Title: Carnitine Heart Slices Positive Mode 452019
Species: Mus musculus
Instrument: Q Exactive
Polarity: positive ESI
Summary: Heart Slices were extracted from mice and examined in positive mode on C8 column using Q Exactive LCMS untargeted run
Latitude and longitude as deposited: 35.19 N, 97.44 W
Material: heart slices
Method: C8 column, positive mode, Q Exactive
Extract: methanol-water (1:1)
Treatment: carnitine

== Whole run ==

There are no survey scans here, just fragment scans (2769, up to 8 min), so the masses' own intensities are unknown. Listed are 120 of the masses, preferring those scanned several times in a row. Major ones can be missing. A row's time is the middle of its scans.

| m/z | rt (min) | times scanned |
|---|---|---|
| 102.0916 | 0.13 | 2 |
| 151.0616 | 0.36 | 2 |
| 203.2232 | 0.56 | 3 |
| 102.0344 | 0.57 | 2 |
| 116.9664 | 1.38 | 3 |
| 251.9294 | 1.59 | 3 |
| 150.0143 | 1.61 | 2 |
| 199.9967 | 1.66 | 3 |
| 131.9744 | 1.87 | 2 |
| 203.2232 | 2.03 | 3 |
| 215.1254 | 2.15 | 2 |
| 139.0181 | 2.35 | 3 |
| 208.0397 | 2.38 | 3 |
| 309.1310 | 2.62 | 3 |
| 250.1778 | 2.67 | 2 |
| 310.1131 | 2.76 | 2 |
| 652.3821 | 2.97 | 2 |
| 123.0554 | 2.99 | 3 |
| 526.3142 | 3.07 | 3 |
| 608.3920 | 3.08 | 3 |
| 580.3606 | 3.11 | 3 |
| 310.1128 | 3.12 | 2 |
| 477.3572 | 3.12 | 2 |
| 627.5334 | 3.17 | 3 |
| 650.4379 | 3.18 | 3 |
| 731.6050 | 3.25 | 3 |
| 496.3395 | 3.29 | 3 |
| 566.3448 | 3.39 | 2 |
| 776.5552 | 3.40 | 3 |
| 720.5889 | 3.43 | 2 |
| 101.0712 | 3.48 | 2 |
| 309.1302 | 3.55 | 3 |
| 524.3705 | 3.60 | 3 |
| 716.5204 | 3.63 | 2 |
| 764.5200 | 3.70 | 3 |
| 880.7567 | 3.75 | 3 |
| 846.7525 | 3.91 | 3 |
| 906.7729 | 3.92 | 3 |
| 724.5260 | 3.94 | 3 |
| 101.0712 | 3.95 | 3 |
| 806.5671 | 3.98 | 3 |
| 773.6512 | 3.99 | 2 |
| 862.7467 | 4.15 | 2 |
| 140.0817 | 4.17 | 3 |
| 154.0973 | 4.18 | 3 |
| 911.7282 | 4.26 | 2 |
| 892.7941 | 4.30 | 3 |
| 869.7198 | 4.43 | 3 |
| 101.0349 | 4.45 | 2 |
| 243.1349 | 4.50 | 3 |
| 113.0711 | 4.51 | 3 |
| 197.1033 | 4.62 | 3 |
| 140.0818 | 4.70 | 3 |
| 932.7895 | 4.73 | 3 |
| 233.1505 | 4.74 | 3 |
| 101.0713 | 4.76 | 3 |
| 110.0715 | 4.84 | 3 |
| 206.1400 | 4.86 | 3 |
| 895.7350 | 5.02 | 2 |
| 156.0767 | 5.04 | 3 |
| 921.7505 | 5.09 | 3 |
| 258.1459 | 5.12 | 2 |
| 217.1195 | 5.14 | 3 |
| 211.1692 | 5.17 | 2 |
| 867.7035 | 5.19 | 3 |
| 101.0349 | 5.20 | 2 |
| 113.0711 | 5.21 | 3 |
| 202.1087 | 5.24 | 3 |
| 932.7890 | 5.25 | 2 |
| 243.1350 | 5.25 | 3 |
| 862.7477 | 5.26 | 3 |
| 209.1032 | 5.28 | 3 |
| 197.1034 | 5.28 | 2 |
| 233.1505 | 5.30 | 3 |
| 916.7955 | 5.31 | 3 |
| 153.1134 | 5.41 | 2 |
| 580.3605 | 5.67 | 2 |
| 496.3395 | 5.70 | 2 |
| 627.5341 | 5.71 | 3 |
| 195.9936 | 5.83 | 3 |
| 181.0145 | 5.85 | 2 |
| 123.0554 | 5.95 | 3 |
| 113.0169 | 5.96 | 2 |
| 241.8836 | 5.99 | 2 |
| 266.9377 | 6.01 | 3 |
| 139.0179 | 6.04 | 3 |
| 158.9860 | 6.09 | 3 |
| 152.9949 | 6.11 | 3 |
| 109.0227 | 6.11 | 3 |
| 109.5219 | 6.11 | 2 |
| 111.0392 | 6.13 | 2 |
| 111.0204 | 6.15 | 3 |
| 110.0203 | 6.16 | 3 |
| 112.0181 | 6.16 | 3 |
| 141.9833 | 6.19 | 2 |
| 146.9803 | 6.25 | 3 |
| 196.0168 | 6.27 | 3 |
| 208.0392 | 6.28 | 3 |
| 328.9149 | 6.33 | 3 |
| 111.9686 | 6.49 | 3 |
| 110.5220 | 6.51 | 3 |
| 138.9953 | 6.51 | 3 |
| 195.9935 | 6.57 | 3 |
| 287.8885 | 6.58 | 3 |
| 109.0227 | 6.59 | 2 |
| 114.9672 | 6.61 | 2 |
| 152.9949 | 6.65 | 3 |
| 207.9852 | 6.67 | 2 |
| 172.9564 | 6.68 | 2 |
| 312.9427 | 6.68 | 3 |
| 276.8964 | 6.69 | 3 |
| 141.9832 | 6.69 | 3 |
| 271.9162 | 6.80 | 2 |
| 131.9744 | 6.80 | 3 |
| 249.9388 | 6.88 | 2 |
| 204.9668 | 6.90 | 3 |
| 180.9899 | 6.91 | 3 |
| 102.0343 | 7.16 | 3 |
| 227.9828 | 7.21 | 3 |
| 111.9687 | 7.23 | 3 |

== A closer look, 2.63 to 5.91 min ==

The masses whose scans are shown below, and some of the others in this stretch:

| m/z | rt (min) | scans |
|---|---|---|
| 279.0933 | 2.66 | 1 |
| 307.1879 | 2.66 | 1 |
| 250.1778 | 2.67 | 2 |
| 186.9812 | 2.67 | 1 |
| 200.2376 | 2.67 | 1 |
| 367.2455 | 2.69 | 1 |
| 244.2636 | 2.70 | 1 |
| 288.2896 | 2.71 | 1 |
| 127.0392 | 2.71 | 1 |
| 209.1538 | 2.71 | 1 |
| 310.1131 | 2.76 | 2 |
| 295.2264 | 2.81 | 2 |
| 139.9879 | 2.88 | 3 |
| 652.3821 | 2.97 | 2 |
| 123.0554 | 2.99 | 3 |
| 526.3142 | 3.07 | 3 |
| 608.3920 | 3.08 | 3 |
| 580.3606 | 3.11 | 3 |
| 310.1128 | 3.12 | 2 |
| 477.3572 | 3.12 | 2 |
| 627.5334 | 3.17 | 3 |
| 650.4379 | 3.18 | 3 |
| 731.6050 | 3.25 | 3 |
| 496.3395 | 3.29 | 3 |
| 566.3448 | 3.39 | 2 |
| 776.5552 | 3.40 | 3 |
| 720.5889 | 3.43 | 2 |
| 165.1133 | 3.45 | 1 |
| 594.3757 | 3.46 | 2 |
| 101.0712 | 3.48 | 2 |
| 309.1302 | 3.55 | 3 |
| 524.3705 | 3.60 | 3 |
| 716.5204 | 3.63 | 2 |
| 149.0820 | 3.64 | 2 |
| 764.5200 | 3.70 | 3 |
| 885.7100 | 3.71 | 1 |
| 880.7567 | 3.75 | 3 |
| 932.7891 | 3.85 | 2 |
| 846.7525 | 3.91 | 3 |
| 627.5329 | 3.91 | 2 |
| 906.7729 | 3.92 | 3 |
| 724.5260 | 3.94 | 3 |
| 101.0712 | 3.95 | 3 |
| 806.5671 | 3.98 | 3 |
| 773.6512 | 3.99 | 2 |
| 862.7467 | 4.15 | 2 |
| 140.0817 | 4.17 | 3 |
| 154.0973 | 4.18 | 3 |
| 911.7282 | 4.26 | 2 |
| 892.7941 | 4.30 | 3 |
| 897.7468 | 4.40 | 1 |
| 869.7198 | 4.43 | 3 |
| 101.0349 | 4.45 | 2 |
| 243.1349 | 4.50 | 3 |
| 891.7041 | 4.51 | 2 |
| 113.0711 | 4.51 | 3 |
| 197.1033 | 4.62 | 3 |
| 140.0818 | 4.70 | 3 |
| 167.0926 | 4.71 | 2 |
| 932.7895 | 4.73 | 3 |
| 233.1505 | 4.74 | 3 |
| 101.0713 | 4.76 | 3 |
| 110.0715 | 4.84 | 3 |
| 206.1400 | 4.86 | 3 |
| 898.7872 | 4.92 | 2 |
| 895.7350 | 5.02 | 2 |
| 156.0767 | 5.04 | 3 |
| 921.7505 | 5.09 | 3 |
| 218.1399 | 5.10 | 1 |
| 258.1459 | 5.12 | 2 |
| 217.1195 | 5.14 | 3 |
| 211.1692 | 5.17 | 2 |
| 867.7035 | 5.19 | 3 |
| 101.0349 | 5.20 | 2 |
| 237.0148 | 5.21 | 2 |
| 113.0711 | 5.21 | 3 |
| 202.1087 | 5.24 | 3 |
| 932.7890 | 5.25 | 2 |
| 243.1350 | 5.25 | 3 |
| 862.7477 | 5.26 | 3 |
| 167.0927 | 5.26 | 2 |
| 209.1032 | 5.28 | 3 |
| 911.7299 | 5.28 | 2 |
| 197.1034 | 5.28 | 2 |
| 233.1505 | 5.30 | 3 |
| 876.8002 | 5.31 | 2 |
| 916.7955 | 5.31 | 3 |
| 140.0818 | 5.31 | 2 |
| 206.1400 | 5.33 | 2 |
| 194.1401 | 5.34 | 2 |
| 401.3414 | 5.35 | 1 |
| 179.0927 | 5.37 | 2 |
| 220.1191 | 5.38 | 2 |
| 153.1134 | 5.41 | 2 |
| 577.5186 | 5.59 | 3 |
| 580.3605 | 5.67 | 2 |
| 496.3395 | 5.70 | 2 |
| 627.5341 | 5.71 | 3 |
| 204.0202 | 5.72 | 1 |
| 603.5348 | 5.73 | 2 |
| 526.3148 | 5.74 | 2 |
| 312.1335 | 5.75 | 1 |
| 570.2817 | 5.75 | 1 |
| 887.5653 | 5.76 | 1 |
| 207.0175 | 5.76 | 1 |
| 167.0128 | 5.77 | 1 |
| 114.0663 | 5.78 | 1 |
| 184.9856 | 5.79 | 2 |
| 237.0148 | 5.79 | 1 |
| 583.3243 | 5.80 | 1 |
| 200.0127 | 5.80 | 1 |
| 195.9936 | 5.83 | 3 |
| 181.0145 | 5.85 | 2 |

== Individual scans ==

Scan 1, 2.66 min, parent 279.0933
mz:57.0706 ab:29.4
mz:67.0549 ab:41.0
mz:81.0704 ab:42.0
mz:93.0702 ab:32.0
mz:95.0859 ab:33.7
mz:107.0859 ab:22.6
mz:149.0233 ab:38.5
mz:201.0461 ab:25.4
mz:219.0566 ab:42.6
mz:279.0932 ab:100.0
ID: Precursor loses C6H6 to 201.0461. Fragments with one fitting formula: 67.0549 C5H7+, 57.0706 C4H9+.

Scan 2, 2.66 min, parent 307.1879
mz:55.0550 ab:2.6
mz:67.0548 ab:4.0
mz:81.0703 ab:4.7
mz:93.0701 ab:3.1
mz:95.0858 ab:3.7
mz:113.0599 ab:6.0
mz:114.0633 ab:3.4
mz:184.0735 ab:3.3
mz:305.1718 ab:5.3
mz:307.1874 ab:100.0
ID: Fragments with one fitting formula: 113.0599 C6H9O2+, 95.0858 C7H11+, 93.0701 C7H9+, 81.0703 C6H9+, 67.0548 C5H7+, 55.0550 C4H7+.

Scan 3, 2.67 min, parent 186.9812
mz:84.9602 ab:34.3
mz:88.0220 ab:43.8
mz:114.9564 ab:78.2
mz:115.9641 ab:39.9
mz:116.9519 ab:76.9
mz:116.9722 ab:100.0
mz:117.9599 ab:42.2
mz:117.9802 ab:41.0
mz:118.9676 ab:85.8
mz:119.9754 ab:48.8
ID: Reads as inorganic or metal-containing ion. Estimated probability 0.80.

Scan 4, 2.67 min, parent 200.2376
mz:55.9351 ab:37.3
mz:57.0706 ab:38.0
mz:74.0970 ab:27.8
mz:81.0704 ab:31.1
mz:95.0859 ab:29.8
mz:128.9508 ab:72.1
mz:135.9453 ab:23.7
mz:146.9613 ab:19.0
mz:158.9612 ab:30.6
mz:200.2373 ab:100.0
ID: Ion formula probably C13H30N+.

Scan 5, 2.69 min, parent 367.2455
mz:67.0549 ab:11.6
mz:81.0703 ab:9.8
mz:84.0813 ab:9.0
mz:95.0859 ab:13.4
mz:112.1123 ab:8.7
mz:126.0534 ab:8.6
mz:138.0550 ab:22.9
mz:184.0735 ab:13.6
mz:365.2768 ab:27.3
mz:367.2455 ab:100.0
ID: Fragments with one fitting formula: 112.1123 C7H14N+, 95.0859 C7H11+, 84.0813 C5H10N+, 81.0703 C6H9+, 67.0549 C5H7+.

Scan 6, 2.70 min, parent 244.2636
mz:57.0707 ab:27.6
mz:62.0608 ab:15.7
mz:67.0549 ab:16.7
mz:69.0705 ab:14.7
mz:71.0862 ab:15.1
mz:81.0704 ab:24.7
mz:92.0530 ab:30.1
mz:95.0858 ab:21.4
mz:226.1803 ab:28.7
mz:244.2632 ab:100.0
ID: C15H34NO+; most likely C15H33NO as [M+H]+. No structure assigned.

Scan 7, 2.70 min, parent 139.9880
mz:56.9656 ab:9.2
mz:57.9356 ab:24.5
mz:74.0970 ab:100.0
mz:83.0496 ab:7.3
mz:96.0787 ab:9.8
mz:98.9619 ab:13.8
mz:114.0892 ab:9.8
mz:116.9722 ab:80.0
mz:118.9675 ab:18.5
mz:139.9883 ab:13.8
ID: Reads as inorganic or metal-containing ion. A better scan would help confirm this. Estimated probability 0.78.

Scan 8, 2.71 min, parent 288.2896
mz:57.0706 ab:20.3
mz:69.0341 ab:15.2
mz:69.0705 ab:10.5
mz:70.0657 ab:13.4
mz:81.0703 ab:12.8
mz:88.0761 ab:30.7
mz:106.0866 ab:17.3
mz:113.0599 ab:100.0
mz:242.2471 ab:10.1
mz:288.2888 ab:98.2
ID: Ion formula C17H38NO2+; adduct and structure open. Estimated probability 0.99.
Assigned peaks: m/z 288.2888 precursor | m/z 81.0703 C6H9+ | m/z 69.0705 C5H9+ | m/z 69.0341 C4H5O+ | m/z 57.0706 C4H9+

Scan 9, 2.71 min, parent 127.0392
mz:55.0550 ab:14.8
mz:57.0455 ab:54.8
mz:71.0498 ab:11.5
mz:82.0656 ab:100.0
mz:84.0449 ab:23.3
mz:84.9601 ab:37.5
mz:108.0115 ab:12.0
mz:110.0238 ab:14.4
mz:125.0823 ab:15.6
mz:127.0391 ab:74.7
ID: Ion formula C6H7O3+; adduct and structure open. A better scan would help confirm this. Some main peaks are unassigned, so the spectrum may be mixed.

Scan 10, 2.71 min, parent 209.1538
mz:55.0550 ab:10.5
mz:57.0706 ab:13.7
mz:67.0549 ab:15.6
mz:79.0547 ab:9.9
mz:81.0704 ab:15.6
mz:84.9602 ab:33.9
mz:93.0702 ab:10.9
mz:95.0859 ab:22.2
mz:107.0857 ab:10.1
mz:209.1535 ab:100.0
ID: Ion formula C13H21O2+; adduct and structure open. Estimated probability 1.00.
Assigned peaks: m/z 209.1535 precursor | m/z 107.0857 C8H11+ | m/z 95.0859 C7H11+ | m/z 93.0702 C7H9+ | m/z 81.0704 C6H9+ | m/z 79.0547 C6H7+ | m/z 67.0549 C5H7+ | m/z 57.0706 C4H9+ | m/z 55.0550 C4H7+

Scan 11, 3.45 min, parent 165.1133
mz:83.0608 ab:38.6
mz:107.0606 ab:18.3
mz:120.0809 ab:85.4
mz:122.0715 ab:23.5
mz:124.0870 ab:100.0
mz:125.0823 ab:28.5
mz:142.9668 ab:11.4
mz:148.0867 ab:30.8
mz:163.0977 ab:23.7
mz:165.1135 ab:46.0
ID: Ion formula C8H13N4+; adduct and structure open. Estimated probability 0.94.
Assigned peaks: m/z 165.1135 precursor | m/z 148.0867 C8H10N3+ (loss of NH3) | m/z 125.0823 C5H9N4+ (loss of C3H4) | m/z 124.0870 C6H10N3+ (loss of C2H3N) | m/z 122.0715 C6H8N3+ (loss of C2H5N) | m/z 107.0606 C6H7N2+ (loss of C2H6N2) | m/z 83.0608 C4H7N2+ (loss of C4H6N2)

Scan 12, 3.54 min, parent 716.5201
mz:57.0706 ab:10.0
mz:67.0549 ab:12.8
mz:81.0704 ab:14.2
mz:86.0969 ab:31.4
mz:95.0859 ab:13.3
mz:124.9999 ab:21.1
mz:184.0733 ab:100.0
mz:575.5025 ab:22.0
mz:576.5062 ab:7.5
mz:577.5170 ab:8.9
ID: Ion formula C39H75NO8P+; adduct and structure open. Estimated probability 0.99. Likely class: Glycerophospholipids.
Assigned peaks: m/z 575.5025 C37H67O4+ | m/z 184.0733 C5H15NO4P+ | m/z 124.9999 C2H6O4P+ | m/z 95.0859 C7H11+ | m/z 86.0969 C5H12N+ | m/z 81.0704 C6H9+ | m/z 67.0549 C5H7+ | m/z 57.0706 C4H9+

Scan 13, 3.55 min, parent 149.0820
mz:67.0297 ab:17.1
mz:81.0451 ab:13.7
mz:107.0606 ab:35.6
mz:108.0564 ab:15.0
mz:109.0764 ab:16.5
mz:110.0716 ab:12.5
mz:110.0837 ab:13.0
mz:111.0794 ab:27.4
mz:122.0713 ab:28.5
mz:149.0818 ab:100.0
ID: Ion formula C7H9N4+; adduct and structure open. Estimated probability 0.99.
Assigned peaks: m/z 149.0818 precursor | m/z 122.0713 C6H8N3+ (loss of HCN) | m/z 110.0716 C5H8N3+ (loss of C2HN) | m/z 109.0764 C6H9N2+ (loss of CN2) | m/z 108.0564 C5H6N3+ (loss of C2H3N) | m/z 107.0606 C6H7N2+ (loss of CH2N2) | m/z 81.0451 C4H5N2+ (loss of C3H4N2) | m/z 67.0297 C3H3N2+ (loss of C4H6N2)

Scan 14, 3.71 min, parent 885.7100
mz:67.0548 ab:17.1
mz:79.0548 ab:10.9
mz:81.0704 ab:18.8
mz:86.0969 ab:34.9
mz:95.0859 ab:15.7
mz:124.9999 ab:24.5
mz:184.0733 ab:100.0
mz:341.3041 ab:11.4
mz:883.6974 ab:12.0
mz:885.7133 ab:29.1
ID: Fragments with one fitting formula: 95.0859 C7H11+, 86.0969 C5H12N+, 81.0704 C6H9+, 79.0548 C6H7+, 67.0548 C5H7+.

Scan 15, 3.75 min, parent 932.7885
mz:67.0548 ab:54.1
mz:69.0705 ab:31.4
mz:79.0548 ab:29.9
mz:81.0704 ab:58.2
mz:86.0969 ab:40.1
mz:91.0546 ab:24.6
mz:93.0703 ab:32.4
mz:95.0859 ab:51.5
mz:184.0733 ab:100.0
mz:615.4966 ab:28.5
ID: Fragments with one fitting formula: 95.0859 C7H11+, 93.0703 C7H9+, 91.0546 C7H7+, 86.0969 C5H12N+, 81.0704 C6H9+, 79.0548 C6H7+, 69.0705 C5H9+, 67.0548 C5H7+.

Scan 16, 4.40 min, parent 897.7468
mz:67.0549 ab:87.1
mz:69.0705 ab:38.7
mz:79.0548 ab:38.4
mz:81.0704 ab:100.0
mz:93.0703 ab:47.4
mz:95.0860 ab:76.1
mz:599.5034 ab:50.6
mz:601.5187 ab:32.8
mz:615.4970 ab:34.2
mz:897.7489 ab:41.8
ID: Fragments with one fitting formula: 95.0860 C7H11+, 93.0703 C7H9+, 81.0704 C6H9+, 79.0548 C6H7+, 69.0705 C5H9+, 67.0549 C5H7+.

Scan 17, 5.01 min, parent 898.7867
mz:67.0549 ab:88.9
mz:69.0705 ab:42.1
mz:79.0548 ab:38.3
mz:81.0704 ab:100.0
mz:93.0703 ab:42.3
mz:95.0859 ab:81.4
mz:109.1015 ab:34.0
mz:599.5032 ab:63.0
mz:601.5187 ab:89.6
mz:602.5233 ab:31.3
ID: Lipid: TG 54:5 (C57H100O6, [M+NH4]+).
Assigned peaks: m/z 601.5187 C39H69O4+ | m/z 599.5032 C39H67O4+ | m/z 109.1015 C8H13+ | m/z 95.0859 C7H11+ | m/z 93.0703 C7H9+ | m/z 81.0704 C6H9+ | m/z 79.0548 C6H7+ | m/z 69.0705 C5H9+ | m/z 67.0549 C5H7+

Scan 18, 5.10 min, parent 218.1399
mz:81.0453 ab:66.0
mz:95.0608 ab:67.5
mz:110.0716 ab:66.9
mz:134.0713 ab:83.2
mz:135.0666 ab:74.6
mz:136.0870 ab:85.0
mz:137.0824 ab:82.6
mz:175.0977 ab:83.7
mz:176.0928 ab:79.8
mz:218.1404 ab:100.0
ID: Ion formula C11H16N5+; adduct and structure open. Another ion of the same compound would help confirm this. Estimated probability 0.97.
Assigned peaks: m/z 218.1404 precursor | m/z 176.0928 C8H10N5+ (loss of C3H6) | m/z 175.0977 C9H11N4+ (loss of C2H5N) | m/z 137.0824 C6H9N4+ (loss of C5H7N) | m/z 136.0870 C7H10N3+ (loss of C4H6N2) | m/z 135.0666 C6H7N4+ (loss of C5H9N) | m/z 134.0713 C7H8N3+ (loss of C4H8N2) | m/z 110.0716 C5H8N3+ | m/z 95.0608 C5H7N2+ | m/z 81.0453 C4H5N2+

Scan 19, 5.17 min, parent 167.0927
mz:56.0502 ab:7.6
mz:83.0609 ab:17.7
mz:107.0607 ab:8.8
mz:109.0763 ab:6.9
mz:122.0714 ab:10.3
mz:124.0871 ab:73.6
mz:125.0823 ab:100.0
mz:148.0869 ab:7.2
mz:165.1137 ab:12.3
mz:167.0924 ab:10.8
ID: C7H11N4O+; most likely C7H10N4O as [M+H]+. No structure assigned. Estimated probability 0.91. Likely class: Organonitrogen compounds.
Structure candidates for C7H10N4O [M+H]+, most likely first: CC(=O)Nc1nc(C)nc(C)n1 (in silico): 6% | CC(=O)Nc1nnc(C)c(C)n1 (in silico): 5% | N-[6-(methylamino)pyrimidin-4-yl]acetamide, CNc1cc(NC(C)=O)ncn1: 4% | not listed: 85%
Assigned peaks: m/z 167.0924 precursor | m/z 125.0823 C5H9N4+ (loss of C2H2O) | m/z 124.0871 C6H10N3+ (loss of HNCO) | m/z 122.0714 C6H8N3+ (loss of CH3NO) | m/z 109.0763 C6H9N2+ (loss of CH2N2O) | m/z 107.0607 C6H7N2+ (loss of CH4N2O) | m/z 83.0609 C4H7N2+ (loss of C3H4N2O) | m/z 56.0502 C3H6N+

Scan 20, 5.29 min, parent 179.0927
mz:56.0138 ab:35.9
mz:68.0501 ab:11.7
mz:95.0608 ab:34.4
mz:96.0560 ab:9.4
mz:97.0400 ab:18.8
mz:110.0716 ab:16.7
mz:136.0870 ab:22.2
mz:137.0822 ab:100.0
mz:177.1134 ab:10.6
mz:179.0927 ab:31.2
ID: Ion formula C8H11N4O+; adduct and structure open. Estimated probability 0.98.
Assigned peaks: m/z 179.0927 precursor | m/z 137.0822 C6H9N4+ (loss of C2H2O) | m/z 136.0870 C7H10N3+ (loss of HNCO) | m/z 110.0716 C5H8N3+ (loss of C3H3NO) | m/z 97.0400 C4H5N2O+ (loss of C4H6N2) | m/z 96.0560 C4H6N3+ (loss of C4H5NO) | m/z 95.0608 C5H7N2+ (loss of C3H4N2O) | m/z 68.0501 C4H6N+ | m/z 56.0138 C2H2NO+

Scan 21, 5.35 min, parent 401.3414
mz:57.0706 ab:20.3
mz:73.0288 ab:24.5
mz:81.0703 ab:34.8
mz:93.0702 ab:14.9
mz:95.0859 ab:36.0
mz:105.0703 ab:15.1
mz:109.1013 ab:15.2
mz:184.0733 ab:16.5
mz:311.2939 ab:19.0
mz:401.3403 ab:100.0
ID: Formula only (level 4): ion C27H45O2+; adduct uncertain.
Assigned peaks: m/z 401.3403 precursor | m/z 311.2939 C20H39O2+ (loss of C7H6) | m/z 109.1013 C8H13+ | m/z 105.0703 C8H9+ | m/z 95.0859 C7H11+ | m/z 93.0702 C7H9+ | m/z 81.0703 C6H9+ | m/z 73.0288 C3H5O2+ | m/z 57.0706 C4H9+

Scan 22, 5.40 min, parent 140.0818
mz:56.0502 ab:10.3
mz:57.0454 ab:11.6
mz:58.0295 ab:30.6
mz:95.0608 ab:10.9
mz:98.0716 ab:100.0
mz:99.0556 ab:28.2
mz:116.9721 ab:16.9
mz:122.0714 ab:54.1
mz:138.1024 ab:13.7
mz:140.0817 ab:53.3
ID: C6H10N3O+; most likely C6H9N3O as [M+H]+. No structure assigned. Estimated probability 0.86.
Assigned peaks: m/z 140.0817 precursor | m/z 122.0714 C6H8N3+ (loss of H2O) | m/z 99.0556 C4H7N2O+ (loss of C2H3N) | m/z 98.0716 C4H8N3+ (loss of C2H2O) | m/z 95.0608 C5H7N2+ (loss of CH3NO) | m/z 58.0295 C2H4NO+ (loss of C4H6N2) | m/z 57.0454 C2H5N2+ (loss of C4H5NO) | m/z 56.0502 C3H6N+ (loss of C3H4N2O)

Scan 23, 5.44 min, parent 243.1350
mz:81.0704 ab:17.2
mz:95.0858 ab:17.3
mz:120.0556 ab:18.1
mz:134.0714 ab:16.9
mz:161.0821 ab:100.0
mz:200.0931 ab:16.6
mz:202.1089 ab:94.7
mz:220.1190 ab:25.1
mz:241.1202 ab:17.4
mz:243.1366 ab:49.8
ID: Ion formula C12H15N6+; adduct and structure open. Another ion of the same compound would help confirm this. Estimated probability 0.97.
Assigned peaks: m/z 243.1366 precursor | m/z 202.1089 C10H12N5+ (loss of C2H3N) | m/z 200.0931 C10H10N5+ (loss of C2H5N) | m/z 161.0821 C8H9N4+ (loss of C4H6N2) | m/z 134.0714 C7H8N3+ | m/z 120.0556 C6H6N3+ | m/z 95.0858 C7H11+ | m/z 81.0704 C6H9+

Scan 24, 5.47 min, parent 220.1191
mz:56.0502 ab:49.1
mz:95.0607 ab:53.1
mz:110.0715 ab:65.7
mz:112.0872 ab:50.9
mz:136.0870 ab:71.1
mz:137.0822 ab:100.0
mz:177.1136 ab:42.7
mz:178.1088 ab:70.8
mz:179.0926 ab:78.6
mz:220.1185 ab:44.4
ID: Ion formula probably C10H14N5O+. Estimated probability 0.69.
Assigned peaks: m/z 220.1185 precursor | m/z 179.0926 C8H11N4O+ (loss of C2H3N) | m/z 178.1088 C8H12N5+ (loss of C2H2O) | m/z 137.0822 C6H9N4+ (loss of C4H5NO) | m/z 136.0870 C7H10N3+ (loss of C3H4N2O) | m/z 112.0872 C5H10N3+ | m/z 110.0715 C5H8N3+ | m/z 95.0607 C5H7N2+ | m/z 56.0502 C3H6N+

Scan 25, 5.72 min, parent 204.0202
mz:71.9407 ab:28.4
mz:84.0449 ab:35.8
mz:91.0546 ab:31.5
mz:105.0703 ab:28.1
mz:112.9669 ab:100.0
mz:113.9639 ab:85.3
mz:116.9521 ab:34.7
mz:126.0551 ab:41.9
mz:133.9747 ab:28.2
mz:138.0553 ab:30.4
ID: No confident match or formula.

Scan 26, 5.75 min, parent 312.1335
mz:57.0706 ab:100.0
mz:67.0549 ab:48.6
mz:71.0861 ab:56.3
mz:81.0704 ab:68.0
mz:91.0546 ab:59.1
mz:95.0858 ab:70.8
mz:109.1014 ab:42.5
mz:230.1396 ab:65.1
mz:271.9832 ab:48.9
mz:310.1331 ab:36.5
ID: Ion formula probably C17H18N3O3+. The call may need more than this one scan. Estimated probability 0.80.
Assigned peaks: m/z 109.1014 C8H13+ | m/z 95.0858 C7H11+ | m/z 91.0546 C7H7+ | m/z 81.0704 C6H9+ | m/z 71.0861 C5H11+ | m/z 67.0549 C5H7+ | m/z 57.0706 C4H9+

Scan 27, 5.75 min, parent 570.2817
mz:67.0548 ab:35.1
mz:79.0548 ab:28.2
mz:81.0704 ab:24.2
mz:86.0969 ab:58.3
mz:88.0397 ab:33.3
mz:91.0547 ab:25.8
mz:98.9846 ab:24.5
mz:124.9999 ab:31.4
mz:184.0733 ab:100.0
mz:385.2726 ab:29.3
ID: A weak lead: LPS 22:6, C28H44NO9P, [M+H]+. Estimated probability 0.61.
Assigned peaks: m/z 184.0733 C5H15NO4P+ | m/z 124.9999 C2H6O4P+ | m/z 98.9846 H4O4P+ | m/z 91.0547 C7H7+ | m/z 88.0397 C3H6NO2+ | m/z 86.0969 C5H12N+ | m/z 81.0704 C6H9+ | m/z 79.0548 C6H7+ | m/z 67.0548 C5H7+

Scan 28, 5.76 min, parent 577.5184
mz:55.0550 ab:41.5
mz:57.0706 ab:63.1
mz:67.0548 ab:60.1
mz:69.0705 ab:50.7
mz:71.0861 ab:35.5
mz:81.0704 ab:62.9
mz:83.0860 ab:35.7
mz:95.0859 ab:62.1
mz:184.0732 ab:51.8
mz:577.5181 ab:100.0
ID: Fragments with one fitting formula: 95.0859 C7H11+, 83.0860 C6H11+, 81.0704 C6H9+, 71.0861 C5H11+, 69.0705 C5H9+, 67.0548 C5H7+, 57.0706 C4H9+, 55.0550 C4H7+.

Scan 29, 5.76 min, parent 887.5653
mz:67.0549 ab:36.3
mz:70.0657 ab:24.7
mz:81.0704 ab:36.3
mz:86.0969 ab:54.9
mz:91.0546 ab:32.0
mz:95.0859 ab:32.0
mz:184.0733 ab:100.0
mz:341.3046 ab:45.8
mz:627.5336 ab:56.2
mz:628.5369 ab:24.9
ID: Fragments with one fitting formula: 95.0859 C7H11+, 91.0546 C7H7+, 86.0969 C5H12N+, 81.0704 C6H9+, 70.0657 C4H8N+, 67.0549 C5H7+.

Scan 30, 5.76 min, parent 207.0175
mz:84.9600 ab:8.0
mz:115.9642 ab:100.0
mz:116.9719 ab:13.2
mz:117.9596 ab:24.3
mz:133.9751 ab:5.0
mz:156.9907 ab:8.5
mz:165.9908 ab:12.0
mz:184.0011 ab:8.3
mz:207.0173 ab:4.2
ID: Reads as inorganic or metal-containing ion. Estimated probability 0.80.

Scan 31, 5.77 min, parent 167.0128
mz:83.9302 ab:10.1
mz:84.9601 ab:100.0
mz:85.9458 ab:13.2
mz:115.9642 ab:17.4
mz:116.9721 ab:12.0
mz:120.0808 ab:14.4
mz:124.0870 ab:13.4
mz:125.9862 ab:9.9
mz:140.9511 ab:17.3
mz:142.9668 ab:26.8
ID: Reads as inorganic or metal-containing ion. Estimated probability 0.80.

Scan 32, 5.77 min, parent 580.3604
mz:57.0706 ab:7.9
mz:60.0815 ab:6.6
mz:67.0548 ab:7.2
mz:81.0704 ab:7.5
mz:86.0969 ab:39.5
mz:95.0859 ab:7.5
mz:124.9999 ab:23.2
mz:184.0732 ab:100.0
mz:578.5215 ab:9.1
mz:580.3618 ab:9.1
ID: C28H55NO9P+; most likely C28H54NO9P as [M+H]+. No structure assigned. Estimated probability 0.80. Likely class: Glycerophospholipids.
Assigned peaks: m/z 580.3618 precursor | m/z 184.0732 C5H15NO4P+ | m/z 124.9999 C2H6O4P+ | m/z 95.0859 C7H11+ | m/z 86.0969 C5H12N+ | m/z 81.0704 C6H9+ | m/z 67.0548 C5H7+ | m/z 60.0815 C3H10N+ | m/z 57.0706 C4H9+

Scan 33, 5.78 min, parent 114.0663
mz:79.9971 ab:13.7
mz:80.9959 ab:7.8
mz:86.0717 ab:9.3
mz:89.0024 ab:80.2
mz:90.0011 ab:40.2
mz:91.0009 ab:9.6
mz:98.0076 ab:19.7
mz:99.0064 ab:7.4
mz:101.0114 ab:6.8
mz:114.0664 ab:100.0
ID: Ion formula probably C4H8N3O+. The call may need more than this one scan. Some main peaks are unassigned, so the spectrum may be mixed.

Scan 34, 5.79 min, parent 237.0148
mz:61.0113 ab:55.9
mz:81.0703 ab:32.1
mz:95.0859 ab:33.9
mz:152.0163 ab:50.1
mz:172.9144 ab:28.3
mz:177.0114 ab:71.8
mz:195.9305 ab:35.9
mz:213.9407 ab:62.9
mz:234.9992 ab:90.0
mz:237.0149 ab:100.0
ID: C10H9N2OS2+; most likely C10H8N2OS2 as [M+H]+. No structure assigned.

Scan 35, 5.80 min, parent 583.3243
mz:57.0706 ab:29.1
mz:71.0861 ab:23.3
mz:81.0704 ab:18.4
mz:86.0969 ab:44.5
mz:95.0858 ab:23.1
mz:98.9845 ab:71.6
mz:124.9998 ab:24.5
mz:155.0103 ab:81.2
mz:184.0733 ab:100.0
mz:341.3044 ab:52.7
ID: Fragments with one fitting formula: 95.0858 C7H11+, 86.0969 C5H12N+, 81.0704 C6H9+, 71.0861 C5H11+, 57.0706 C4H9+.

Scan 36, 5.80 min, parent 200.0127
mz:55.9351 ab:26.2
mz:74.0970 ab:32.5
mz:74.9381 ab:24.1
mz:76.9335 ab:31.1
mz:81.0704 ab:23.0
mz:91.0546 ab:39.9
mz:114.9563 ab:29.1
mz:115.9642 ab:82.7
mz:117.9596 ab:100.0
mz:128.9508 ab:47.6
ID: Reads as inorganic or metal-containing ion. Estimated probability 0.80.

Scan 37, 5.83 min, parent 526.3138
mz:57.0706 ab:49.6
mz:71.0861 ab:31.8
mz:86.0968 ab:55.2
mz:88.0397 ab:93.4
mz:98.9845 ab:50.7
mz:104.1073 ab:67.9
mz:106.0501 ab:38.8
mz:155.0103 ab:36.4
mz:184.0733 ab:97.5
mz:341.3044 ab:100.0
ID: Probably LPS 18:0, C24H48NO9P, as [M+H]+. Estimated probability 0.82.
Assigned peaks: m/z 341.3044 C21H41O3+ | m/z 184.0733 C5H15NO4P+ | m/z 155.0103 C3H8O5P+ | m/z 106.0501 C3H8NO3+ | m/z 104.1073 C5H14NO+ | m/z 98.9845 H4O4P+ | m/z 88.0397 C3H6NO2+ | m/z 86.0968 C5H12N+ | m/z 71.0861 C5H11+ | m/z 57.0706 C4H9+

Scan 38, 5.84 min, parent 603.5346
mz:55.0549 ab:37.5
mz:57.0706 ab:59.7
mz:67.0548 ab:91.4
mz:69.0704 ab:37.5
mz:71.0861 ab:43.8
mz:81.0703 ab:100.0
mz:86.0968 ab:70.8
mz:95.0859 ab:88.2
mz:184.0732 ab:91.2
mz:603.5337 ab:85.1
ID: Fragments with one fitting formula: 95.0859 C7H11+, 86.0968 C5H12N+, 81.0703 C6H9+, 71.0861 C5H11+, 69.0704 C5H9+, 67.0548 C5H7+, 57.0706 C4H9+, 55.0549 C4H7+.

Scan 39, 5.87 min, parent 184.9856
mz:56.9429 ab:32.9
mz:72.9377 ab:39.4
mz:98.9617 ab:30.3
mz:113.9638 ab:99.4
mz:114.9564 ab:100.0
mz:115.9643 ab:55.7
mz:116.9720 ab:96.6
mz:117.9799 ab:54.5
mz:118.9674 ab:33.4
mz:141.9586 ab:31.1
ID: Reads as inorganic or metal-containing ion. Estimated probability 0.80.

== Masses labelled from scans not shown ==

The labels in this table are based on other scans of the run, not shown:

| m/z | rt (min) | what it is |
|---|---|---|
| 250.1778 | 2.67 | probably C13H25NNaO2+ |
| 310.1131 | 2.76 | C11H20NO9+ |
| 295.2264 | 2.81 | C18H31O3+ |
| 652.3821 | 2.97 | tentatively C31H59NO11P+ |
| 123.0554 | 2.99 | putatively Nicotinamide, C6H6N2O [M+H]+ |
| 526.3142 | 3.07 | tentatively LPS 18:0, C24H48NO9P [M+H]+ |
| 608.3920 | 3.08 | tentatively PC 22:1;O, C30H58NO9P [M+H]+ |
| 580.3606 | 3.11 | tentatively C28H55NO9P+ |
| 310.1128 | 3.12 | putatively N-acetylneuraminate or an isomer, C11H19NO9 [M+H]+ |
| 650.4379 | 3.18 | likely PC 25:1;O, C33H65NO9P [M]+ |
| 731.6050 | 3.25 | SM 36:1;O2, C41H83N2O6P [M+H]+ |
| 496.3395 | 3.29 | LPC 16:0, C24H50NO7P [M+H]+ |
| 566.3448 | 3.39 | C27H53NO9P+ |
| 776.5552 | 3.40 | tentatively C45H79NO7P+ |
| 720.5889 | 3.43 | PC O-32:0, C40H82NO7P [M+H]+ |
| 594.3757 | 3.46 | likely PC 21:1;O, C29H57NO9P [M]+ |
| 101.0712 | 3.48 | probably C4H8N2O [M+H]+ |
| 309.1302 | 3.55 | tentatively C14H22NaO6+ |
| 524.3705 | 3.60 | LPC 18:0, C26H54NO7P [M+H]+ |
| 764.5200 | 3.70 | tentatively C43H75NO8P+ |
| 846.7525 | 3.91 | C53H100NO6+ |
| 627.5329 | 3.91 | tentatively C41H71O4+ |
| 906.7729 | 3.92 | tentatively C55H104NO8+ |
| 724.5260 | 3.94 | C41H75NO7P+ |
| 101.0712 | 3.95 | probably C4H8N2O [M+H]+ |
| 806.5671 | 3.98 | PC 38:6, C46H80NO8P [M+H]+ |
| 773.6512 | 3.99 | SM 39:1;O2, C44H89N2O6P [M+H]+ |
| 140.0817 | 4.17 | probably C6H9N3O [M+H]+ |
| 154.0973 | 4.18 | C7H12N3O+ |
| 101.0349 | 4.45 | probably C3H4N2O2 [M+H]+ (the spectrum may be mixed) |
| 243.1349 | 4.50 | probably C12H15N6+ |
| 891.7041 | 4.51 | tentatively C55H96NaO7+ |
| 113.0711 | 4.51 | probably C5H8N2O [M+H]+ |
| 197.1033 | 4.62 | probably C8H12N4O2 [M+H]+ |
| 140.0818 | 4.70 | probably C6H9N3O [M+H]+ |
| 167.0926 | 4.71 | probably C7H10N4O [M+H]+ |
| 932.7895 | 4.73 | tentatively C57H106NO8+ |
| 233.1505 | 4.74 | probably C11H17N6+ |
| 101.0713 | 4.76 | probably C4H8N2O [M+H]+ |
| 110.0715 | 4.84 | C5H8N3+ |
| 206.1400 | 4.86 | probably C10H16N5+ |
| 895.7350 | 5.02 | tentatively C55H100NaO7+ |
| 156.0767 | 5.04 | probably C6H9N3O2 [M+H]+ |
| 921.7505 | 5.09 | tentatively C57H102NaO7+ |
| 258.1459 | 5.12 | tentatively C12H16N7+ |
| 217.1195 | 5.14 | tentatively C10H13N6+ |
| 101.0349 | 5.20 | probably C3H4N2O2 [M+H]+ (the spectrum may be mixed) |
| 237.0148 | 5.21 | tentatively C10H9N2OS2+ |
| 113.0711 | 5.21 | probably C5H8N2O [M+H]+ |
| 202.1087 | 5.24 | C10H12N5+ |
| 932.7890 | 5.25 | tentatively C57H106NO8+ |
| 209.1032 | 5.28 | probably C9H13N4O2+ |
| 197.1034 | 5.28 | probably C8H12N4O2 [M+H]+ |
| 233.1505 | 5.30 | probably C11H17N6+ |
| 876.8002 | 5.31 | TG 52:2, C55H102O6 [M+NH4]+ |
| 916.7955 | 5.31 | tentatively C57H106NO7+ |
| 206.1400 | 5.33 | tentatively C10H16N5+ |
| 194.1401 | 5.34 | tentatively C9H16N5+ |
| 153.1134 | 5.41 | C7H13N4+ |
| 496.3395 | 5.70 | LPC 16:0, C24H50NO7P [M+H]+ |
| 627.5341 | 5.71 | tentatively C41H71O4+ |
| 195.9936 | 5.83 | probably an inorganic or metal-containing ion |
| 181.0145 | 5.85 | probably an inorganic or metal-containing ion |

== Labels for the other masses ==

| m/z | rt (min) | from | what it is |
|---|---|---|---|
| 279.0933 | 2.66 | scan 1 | not assigned |
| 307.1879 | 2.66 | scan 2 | not assigned |
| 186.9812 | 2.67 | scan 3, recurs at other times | probably an inorganic or metal-containing ion (perhaps background, or a peak's tail) |
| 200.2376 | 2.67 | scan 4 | tentatively C13H30N+ |
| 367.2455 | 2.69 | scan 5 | not assigned |
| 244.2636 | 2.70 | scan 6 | probably C15H33NO [M+H]+ |
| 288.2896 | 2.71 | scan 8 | C17H38NO2+ |
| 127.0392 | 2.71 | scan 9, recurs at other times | probably C6H7O3+ (the spectrum may be mixed) (perhaps background, or a peak's tail) |
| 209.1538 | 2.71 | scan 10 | C13H21O2+ |
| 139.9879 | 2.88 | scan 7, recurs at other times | probably an inorganic or metal-containing ion (perhaps background, or a peak's tail) |
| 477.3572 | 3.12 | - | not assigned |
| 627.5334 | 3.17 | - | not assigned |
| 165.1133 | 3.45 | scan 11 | C8H13N4+ |
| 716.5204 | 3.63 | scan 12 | C39H75NO8P+ |
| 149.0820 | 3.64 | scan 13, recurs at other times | C7H9N4+ (perhaps background, or a peak's tail) |
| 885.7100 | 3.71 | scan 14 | not assigned |
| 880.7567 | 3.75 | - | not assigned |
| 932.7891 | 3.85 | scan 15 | not assigned |
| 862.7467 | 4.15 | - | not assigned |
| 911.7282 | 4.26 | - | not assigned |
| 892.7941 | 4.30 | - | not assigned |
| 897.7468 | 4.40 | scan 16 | not assigned |
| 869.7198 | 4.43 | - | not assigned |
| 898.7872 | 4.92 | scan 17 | TG 54:5, C57H100O6 [M+NH4]+ |
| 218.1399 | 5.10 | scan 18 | probably C11H16N5+ |
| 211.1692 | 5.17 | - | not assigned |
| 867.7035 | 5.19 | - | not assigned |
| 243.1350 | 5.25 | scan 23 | probably C12H15N6+ |
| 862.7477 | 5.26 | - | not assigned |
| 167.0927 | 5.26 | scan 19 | probably C7H10N4O [M+H]+ |
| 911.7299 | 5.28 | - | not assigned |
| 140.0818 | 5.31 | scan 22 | probably C6H9N3O [M+H]+ |
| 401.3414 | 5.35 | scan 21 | C27H45O2+ |
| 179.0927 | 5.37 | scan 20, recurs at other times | C8H11N4O+ (perhaps background, or a peak's tail) |
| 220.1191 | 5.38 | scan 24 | tentatively C10H14N5O+ |
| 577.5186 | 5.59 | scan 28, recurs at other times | not assigned (perhaps background, or a peak's tail) |
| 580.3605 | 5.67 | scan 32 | probably C28H54NO9P [M+H]+ |
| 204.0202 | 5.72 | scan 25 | not assigned |
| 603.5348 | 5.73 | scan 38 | not assigned |
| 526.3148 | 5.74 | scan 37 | likely LPS 18:0, C24H48NO9P [M+H]+ |
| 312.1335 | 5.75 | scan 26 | tentatively C17H18N3O3+ |
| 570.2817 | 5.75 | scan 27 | tentatively LPS 22:6, C28H44NO9P [M+H]+ |
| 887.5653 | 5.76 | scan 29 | not assigned |
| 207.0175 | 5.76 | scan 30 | probably an inorganic or metal-containing ion |
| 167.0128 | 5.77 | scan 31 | probably an inorganic or metal-containing ion |
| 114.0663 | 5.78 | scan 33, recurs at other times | tentatively C4H8N3O+ (the spectrum may be mixed) (perhaps background, or a peak's tail) |
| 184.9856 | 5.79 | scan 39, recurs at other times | probably an inorganic or metal-containing ion (perhaps background, or a peak's tail) |
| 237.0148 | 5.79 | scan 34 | probably C10H8N2OS2 [M+H]+ |
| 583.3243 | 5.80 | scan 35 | not assigned |
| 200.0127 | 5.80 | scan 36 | probably an inorganic or metal-containing ion |